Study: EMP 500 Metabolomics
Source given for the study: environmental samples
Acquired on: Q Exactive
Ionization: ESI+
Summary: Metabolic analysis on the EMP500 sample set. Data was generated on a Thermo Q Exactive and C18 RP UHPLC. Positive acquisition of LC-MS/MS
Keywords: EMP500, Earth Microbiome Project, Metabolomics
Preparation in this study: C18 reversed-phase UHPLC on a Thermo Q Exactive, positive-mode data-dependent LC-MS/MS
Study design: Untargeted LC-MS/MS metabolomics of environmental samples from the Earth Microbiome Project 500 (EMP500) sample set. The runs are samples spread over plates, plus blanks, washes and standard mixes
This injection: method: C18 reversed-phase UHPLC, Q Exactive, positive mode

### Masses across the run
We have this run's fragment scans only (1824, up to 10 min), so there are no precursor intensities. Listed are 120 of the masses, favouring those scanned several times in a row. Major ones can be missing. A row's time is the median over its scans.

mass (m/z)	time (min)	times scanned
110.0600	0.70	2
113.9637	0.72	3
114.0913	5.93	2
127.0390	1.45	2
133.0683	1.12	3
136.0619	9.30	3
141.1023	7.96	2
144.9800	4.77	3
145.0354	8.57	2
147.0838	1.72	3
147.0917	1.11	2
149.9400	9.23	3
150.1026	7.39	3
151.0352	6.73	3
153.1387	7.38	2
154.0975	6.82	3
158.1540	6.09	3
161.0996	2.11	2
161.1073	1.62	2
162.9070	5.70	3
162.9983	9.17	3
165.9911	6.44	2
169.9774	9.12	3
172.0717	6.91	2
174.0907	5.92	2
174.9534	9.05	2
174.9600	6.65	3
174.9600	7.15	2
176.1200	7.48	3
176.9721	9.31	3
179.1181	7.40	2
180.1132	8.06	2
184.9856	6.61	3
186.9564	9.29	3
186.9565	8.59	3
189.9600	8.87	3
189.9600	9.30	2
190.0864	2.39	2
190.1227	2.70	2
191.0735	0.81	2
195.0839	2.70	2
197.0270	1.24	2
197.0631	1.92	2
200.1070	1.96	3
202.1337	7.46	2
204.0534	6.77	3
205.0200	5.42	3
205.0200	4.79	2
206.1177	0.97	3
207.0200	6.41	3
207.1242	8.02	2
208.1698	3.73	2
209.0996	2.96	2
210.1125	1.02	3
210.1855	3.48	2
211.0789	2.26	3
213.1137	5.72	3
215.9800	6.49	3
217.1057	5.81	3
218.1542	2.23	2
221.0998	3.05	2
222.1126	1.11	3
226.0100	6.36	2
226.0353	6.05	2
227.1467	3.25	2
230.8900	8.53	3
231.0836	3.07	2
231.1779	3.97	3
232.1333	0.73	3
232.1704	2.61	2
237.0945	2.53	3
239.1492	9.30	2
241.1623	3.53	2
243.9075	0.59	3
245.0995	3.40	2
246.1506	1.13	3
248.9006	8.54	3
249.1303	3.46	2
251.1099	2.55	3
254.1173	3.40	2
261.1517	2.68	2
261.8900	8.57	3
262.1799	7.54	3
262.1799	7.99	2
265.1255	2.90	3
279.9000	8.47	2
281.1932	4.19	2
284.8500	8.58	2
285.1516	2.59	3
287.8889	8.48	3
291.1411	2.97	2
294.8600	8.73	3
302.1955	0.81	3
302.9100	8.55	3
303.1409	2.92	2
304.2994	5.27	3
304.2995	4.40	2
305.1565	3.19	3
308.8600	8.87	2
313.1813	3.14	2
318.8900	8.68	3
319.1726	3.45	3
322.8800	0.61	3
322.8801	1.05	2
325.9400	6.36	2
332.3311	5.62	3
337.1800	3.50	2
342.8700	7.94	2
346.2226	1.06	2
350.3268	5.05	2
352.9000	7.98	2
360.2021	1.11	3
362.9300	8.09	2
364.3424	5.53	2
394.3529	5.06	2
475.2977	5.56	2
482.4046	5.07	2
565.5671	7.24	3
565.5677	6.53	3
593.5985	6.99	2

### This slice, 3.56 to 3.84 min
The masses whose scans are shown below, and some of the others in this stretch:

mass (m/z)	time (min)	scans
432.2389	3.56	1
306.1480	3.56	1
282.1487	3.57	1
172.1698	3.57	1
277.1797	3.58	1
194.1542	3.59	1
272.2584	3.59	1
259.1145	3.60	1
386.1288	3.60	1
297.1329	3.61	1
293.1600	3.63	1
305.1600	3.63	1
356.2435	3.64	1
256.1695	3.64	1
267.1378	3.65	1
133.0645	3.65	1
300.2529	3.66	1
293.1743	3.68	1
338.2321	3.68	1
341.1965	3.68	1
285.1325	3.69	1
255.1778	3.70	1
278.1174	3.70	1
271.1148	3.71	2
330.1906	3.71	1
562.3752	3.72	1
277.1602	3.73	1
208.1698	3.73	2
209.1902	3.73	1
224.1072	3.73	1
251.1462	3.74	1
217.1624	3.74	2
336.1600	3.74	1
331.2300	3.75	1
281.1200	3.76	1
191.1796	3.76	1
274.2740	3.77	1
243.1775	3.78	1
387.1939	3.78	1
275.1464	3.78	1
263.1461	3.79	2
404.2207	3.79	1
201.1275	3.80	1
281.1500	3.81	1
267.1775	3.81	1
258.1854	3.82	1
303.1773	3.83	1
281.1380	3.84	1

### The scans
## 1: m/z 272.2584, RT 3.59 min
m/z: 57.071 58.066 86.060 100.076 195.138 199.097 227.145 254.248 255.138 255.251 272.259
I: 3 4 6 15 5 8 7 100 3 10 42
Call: Likely formula C16H33NO2 ([M+H]+, ion C16H34NO2+).
Peak assignments: 272.259: C16H34NO2+ (precursor) | 254.248: C16H32NO+ loss of H2O | 100.076: C5H10NO+ | 86.060: C4H8NO+
Structure candidates for C16H33NO2 [M+H]+, most likely first: CCCCCCCCCCCCN1CCOC(O)C1 (in silico): 0.11 | other: 0.89

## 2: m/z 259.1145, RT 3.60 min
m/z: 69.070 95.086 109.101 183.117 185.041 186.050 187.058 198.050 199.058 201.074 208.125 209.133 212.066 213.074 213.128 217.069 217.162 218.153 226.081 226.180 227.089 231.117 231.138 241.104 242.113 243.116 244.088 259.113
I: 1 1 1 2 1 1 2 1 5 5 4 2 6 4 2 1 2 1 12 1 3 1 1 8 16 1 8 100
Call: Tentative composition C14H20NaOS+. Another ion of the same compound would help confirm this.

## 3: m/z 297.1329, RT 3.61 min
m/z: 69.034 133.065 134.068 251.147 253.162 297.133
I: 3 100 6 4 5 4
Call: Likely formula C15H20O6 ([M+H]+, ion C15H21O6+).
Peak assignments: 297.133: C15H21O6+ (precursor) | 133.065: C9H9O+

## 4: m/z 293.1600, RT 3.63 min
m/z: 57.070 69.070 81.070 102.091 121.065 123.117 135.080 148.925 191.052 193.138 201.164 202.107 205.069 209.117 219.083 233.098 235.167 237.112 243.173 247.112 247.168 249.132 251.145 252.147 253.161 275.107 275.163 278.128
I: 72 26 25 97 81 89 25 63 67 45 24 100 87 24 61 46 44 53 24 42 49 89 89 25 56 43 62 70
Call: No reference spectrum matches. No confident formula. Small ions: 123.117 C9H15+, 81.070 C6H9+, 69.070 C5H9+, 57.070 C4H9+.

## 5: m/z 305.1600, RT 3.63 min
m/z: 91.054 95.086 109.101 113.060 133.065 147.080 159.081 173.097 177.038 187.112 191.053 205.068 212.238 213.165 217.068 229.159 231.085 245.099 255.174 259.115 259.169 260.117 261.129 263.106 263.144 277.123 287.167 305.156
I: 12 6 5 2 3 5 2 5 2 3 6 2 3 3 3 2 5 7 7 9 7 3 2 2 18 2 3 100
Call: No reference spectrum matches. No confident formula. Small ions: 109.101 C8H13+, 95.086 C7H11+, 91.054 C7H7+.

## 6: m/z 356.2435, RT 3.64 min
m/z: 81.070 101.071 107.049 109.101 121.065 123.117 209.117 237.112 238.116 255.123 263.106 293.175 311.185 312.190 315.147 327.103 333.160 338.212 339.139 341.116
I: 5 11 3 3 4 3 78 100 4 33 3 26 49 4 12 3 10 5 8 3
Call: Likely formula C19H30O5 ([M+NH4]+, ion C19H34NO5+).
Peak assignments: 311.185: C17H27O5+ loss of C2H7N | 293.175: C17H25O4+ | 255.123: C13H19O5+ | 209.117: C12H17O3+ | 81.070: C6H9+

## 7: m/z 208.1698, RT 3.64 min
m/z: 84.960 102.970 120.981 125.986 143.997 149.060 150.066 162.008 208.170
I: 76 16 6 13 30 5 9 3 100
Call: The ion is C13H22NO+. Another ion of the same compound would help confirm this. Much of the strong signal is not assigned to this ion.

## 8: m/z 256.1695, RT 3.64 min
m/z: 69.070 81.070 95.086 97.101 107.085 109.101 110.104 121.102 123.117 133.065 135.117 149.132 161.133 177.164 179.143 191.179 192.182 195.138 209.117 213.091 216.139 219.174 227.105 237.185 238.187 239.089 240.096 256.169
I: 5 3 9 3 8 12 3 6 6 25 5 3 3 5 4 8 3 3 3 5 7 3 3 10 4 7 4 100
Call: Tentative composition C17H22NO+.
Peak assignments: 256.169: C17H22NO+ (precursor) | 216.139: C14H18NO+ loss of C3H4 | 179.143: C12H19O+ loss of C5H3N | 161.133: C12H17+ loss of C5H5NO | 149.132: C11H17+ | 135.117: C10H15+ | 133.065: C9H9O+ | 123.117: C9H15+ | 121.102: C9H13+ | 109.101: C8H13+ | 107.085: C8H11+ | 97.101: C7H13+ | 95.086: C7H11+ | 81.070: C6H9+ | 69.070: C5H9+

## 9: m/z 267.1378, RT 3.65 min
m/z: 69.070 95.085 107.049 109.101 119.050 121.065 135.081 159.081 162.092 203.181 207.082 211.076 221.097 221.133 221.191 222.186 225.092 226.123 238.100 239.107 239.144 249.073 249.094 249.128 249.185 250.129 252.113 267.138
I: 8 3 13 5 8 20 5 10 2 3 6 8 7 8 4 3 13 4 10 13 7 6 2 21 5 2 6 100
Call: The ion is C18H19O2+.
Peak assignments: 267.138: C18H19O2+ (precursor) | 252.113: C17H16O2+• | 249.128: C18H17O+ loss of H2O | 239.144: C17H19O+ loss of CO | 239.107: C16H15O2+ loss of C2H4 | 238.100: C16H14O2+• | 225.092: C15H13O2+ loss of C3H6 | 221.133: C17H17+ loss of CH2O2 | 221.097: C16H13O+ loss of C2H6O | 211.076: C14H11O2+ loss of C4H8 | 207.082: C15H11O+ loss of C3H8O | 159.081: C11H11O+ | 135.081: C9H11O+ | 121.065: C8H9O+ | 119.050: C8H7O+ | 109.101: C8H13+ | 107.049: C7H7O+ | 95.085: C7H11+ | 69.070: C5H9+

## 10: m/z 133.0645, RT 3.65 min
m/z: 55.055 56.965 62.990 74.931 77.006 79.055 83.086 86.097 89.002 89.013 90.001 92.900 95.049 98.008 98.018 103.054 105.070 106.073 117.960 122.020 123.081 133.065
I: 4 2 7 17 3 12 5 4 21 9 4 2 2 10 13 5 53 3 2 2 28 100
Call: Likely formula C9H10O2 ([M+H-H2O]+, ion C9H9O+). Likely class: Benzene and substituted derivatives. This scan alone may not settle the call.
Peak assignments: 133.065: C9H9O+ (precursor) | 105.070: C8H9+ loss of CO | 103.054: C8H7+ loss of CH2O | 79.055: C6H7+ loss of C3H2O
Structure candidates for C9H10O2 [M+H-H2O]+, most likely first: 3,5-dimethylbenzoic acid, Cc1cc(C)cc(C(=O)O)c1: 0.40 | 3,4-Dimethylbenzoic acid, Cc1ccc(C(=O)O)cc1C: 0.04 | other: 0.56

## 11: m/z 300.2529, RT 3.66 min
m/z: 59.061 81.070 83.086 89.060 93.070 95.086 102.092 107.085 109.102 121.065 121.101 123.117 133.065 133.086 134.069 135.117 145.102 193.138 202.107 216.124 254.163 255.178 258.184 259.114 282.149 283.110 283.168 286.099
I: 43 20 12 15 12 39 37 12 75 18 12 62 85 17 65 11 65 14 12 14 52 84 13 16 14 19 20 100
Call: The ion is C17H34NO3+. This scan alone may not settle the call.

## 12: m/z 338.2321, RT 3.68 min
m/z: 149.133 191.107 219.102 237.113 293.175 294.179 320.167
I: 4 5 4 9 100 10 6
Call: Tentative composition C19H32NO4+. This scan alone may not settle the call.
Peak assignments: 293.175: C17H25O4+ loss of C2H7N | 237.113: C13H17O4+ | 191.107: C12H15O2+ | 149.133: C11H17+

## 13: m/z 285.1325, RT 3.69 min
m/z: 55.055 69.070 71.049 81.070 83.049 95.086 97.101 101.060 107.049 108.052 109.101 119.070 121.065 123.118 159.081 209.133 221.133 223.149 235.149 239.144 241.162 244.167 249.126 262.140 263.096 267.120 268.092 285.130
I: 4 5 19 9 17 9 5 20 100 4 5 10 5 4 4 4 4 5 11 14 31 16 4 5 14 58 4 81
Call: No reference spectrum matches. No confident formula. Small ions: 119.070 C5H11O3+, 109.101 C8H13+, 101.060 C5H9O2+, 97.101 C7H13+, 95.086 C7H11+, 83.049 C5H7O+, 81.070 C6H9+, 71.049 C4H7O+.

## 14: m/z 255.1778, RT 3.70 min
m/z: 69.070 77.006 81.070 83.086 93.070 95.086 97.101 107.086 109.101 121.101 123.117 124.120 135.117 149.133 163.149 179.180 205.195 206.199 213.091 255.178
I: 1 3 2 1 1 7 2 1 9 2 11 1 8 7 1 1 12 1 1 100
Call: Tentative composition C15H27OS+.
Peak assignments: 255.178: C15H27OS+ (precursor) | 205.195: C15H25+ loss of H2OS | 179.180: C13H23+ loss of C2H4OS | 163.149: C12H19+ loss of C3H8OS | 149.133: C11H17+ | 135.117: C10H15+ | 123.117: C9H15+ | 121.101: C9H13+ | 109.101: C8H13+ | 107.086: C8H11+ | 97.101: C7H13+ | 95.086: C7H11+ | 93.070: C7H9+ | 83.086: C6H11+ | 81.070: C6H9+ | 77.006: C2H5OS+ | 69.070: C5H9+

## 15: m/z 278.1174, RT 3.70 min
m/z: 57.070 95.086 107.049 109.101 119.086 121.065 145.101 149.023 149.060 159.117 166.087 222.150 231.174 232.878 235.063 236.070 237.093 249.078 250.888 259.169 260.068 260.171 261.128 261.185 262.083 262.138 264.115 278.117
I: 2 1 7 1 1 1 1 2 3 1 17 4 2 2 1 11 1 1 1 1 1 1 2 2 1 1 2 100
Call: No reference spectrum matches. Candidate ion formulas, none certain: C18H16NO2+, score 0.77. If right, neutral C18H15NO2, [M+H]+. Under C18H16NO2+: assigned product ions: 236.070 C15H10NO2+, 149.060 C9H9O2+, 121.065 C8H9O+, 119.086 C9H11+, 107.049 C7H7O+, 57.070 C4H9+. Neutral losses: C3H6 to 236.070.

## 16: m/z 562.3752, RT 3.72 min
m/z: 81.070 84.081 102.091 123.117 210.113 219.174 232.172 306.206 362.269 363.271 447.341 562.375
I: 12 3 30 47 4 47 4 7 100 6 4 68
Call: Tentative composition C32H52NO7+.
Peak assignments: 562.375: C32H52NO7+ (precursor) | 362.269: C22H36NO3+ | 306.206: C18H28NO3+ | 219.174: C15H23O+ | 123.117: C9H15+ | 102.091: C5H12NO+ | 81.070: C6H9+
Structure candidates for C32H51NO7 [M+H]+, most likely first: CC(C)(C)c1cc(CCC(=O)OCCN2C(C)(C)CC(OC(=O)CCC(=O)O)CC2(C)C)cc(C(C)(C)C)c1O (in silico): 0.19 | other: 0.81

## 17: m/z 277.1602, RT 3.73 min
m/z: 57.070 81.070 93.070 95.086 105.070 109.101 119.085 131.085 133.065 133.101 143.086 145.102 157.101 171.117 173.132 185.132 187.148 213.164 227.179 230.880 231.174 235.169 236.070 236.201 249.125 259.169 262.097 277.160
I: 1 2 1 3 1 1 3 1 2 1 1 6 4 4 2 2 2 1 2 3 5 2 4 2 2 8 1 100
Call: Tentative composition C15H26NaOS+. Another ion of the same compound would help confirm this.

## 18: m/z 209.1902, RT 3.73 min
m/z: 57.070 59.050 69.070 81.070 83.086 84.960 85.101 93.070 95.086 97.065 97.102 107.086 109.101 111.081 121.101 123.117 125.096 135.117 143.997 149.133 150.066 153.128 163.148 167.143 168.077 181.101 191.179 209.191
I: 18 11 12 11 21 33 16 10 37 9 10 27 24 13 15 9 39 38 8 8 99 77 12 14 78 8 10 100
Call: The ion is C14H25O+.
Peak assignments: 209.191: C14H25O+ (precursor) | 191.179: C14H23+ loss of H2O | 167.143: C11H19O+ loss of C3H6 | 163.148: C12H19+ loss of C2H6O | 153.128: C10H17O+ loss of C4H8 | 149.133: C11H17+ loss of C3H8O | 135.117: C10H15+ loss of C4H10O | 125.096: C8H13O+ loss of C6H12 | 123.117: C9H15+ loss of C5H10O | 121.101: C9H13+ loss of C5H12O | 111.081: C7H11O+ loss of C7H14 | 109.101: C8H13+ | 107.086: C8H11+ | 97.102: C7H13+ | 97.065: C6H9O+ | 95.086: C7H11+ | 93.070: C7H9+ | 85.101: C6H13+ | 83.086: C6H11+ | 81.070: C6H9+ | 69.070: C5H9+ | 59.050: C3H7O+ | 57.070: C4H9+
Structure candidates for C14H26O2 [M+H-H2O]+, most likely first: 2,4,7,9-Tetramethyl-5-decyne-4,7-diol, CC(C)CC(C)(O)C#CC(C)(O)CC(C)C: 0.29 | other: 0.71

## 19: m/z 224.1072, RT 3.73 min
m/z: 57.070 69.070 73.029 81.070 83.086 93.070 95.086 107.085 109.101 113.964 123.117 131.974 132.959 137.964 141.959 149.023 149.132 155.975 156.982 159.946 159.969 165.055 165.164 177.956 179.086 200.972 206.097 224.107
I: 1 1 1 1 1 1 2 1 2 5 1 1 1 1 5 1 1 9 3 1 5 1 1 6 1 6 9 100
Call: Tentative composition C15H14NO+. Another ion of the same compound would help confirm this.

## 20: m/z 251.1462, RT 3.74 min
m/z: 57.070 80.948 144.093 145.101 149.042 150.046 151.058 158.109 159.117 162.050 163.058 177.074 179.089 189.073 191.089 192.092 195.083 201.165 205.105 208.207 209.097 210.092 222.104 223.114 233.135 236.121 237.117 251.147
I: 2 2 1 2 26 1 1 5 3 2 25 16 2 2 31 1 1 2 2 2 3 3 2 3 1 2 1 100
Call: The ion is C15H23OS+.
Peak assignments: 251.147: C15H23OS+ (precursor) | 205.105: C13H17S+ loss of C2H6O | 201.165: C15H21+ loss of H2OS | 191.089: C12H15S+ loss of C3H8O | 189.073: C12H13S+ | 179.089: C11H15S+ loss of C4H8O | 177.074: C11H13S+ loss of C4H10O | 163.058: C10H11S+ loss of C5H12O | 159.117: C12H15+ loss of C3H8OS | 158.109: C12H14+• | 149.042: C9H9S+ | 145.101: C11H13+ | 57.070: C4H9+

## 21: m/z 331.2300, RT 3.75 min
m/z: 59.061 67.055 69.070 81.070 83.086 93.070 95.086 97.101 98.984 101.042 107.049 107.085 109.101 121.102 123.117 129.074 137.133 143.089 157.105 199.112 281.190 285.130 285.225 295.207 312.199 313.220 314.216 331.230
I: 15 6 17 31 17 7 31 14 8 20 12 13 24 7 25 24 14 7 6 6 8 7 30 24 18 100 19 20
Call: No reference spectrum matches. Candidate ion formulas, none certain: C18H35O3S+, score 0.52. Under C18H35O3S+: assigned ions: 313.220 C18H33O2S+, 285.225 C17H33OS+, 157.105 C9H17S+, 143.089 C8H15S+, 137.133 C10H17+, 129.074 C7H13S+, 123.117 C9H15+, 121.102 C9H13+, 109.101 C8H13+, 107.085 C8H11+, 107.049 C7H7O+, 101.042 C5H9S+, 97.101 C7H13+, 95.086 C7H11+, 93.070 C7H9+, 83.086 C6H11+, 81.070 C6H9+, 69.070 C5H9+, 67.055 C5H7+. Neutral losses: H2O to 313.220, CH2O2 to 285.225.

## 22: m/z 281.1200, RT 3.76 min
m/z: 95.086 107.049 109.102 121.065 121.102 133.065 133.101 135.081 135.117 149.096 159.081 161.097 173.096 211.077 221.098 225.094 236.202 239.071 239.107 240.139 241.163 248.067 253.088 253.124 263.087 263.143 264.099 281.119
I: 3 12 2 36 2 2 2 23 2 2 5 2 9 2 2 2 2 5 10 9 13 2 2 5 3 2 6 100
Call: Tentative composition C18H17O3+.
Peak assignments: 281.119: C18H17O3+ (precursor) | 253.124: C17H17O2+ loss of CO | 253.088: C16H13O3+ loss of C2H4 | 239.107: C16H15O2+ loss of C2H2O | 239.071: C15H11O3+ loss of C3H6 | 211.077: C14H11O2+ loss of C4H6O | 173.096: C12H13O+ | 161.097: C11H13O+ | 159.081: C11H11O+ | 149.096: C10H13O+ | 135.081: C9H11O+ | 133.101: C10H13+ | 133.065: C9H9O+ | 121.065: C8H9O+ | 107.049: C7H7O+ | 95.086: C7H11+

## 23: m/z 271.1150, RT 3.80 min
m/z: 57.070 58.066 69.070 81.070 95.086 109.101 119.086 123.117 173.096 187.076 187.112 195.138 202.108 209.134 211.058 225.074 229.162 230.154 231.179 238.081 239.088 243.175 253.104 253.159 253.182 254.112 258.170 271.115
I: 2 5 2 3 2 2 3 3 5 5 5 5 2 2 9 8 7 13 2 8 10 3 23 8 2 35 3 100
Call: Tentative composition C17H19OS+. This spectrum alone may not be enough to confirm it.
Peak assignments: 271.115: C17H19OS+ (precursor) | 254.112: C17H18S+• | 253.104: C17H17S+ loss of H2O | 239.088: C16H15S+ loss of CH4O | 238.081: C16H14S+• | 225.074: C15H13S+ loss of C2H6O | 211.058: C14H11S+ loss of C3H8O | 209.134: C16H17+ loss of CH2OS | 187.112: C13H15O+ loss of C4H4S | 173.096: C12H13O+ loss of C5H6S | 123.117: C9H15+ | 119.086: C9H11+ | 109.101: C8H13+ | 95.086: C7H11+ | 81.070: C6H9+ | 69.070: C5H9+ | 57.070: C4H9+

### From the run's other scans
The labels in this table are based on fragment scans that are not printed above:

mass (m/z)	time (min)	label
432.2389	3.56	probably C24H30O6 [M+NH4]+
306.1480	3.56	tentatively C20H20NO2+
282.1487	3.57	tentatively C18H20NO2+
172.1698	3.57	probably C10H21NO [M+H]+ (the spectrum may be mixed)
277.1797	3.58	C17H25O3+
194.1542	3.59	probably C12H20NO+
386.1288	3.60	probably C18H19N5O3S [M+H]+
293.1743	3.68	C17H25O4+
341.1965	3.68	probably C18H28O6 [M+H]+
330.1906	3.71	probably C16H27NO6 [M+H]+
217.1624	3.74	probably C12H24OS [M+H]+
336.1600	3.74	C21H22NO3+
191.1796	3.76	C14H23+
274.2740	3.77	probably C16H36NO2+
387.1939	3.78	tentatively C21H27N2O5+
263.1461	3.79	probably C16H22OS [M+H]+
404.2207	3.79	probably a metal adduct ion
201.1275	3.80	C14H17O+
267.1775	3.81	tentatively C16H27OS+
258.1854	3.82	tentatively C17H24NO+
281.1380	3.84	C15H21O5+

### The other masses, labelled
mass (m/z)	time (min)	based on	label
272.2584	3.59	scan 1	probably C16H33NO2 [M+H]+
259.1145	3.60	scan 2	tentatively C14H20NaOS+
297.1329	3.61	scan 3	probably C15H20O6 [M+H]+
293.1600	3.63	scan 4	unassigned
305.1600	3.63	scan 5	unassigned
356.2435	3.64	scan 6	probably C19H30O5 [M+NH4]+
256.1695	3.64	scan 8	tentatively C17H22NO+
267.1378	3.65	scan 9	C18H19O2+
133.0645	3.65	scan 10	probably C9H10O2 [M+H-H2O]+
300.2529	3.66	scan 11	probably C17H34NO3+
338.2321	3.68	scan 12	tentatively C19H32NO4+
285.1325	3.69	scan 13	unassigned
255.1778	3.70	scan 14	tentatively C15H27OS+
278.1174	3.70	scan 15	unassigned
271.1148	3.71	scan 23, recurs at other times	tentatively C17H19OS+ (perhaps background, or a peak's tail)
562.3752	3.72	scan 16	tentatively C32H52NO7+
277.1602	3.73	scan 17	tentatively C15H26NaOS+
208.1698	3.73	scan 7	probably C13H22NO+ (the spectrum may be mixed)
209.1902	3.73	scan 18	C14H25O+
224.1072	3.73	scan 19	tentatively C15H14NO+
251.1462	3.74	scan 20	C15H23OS+
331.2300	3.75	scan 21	unassigned
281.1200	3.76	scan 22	tentatively C18H17O3+
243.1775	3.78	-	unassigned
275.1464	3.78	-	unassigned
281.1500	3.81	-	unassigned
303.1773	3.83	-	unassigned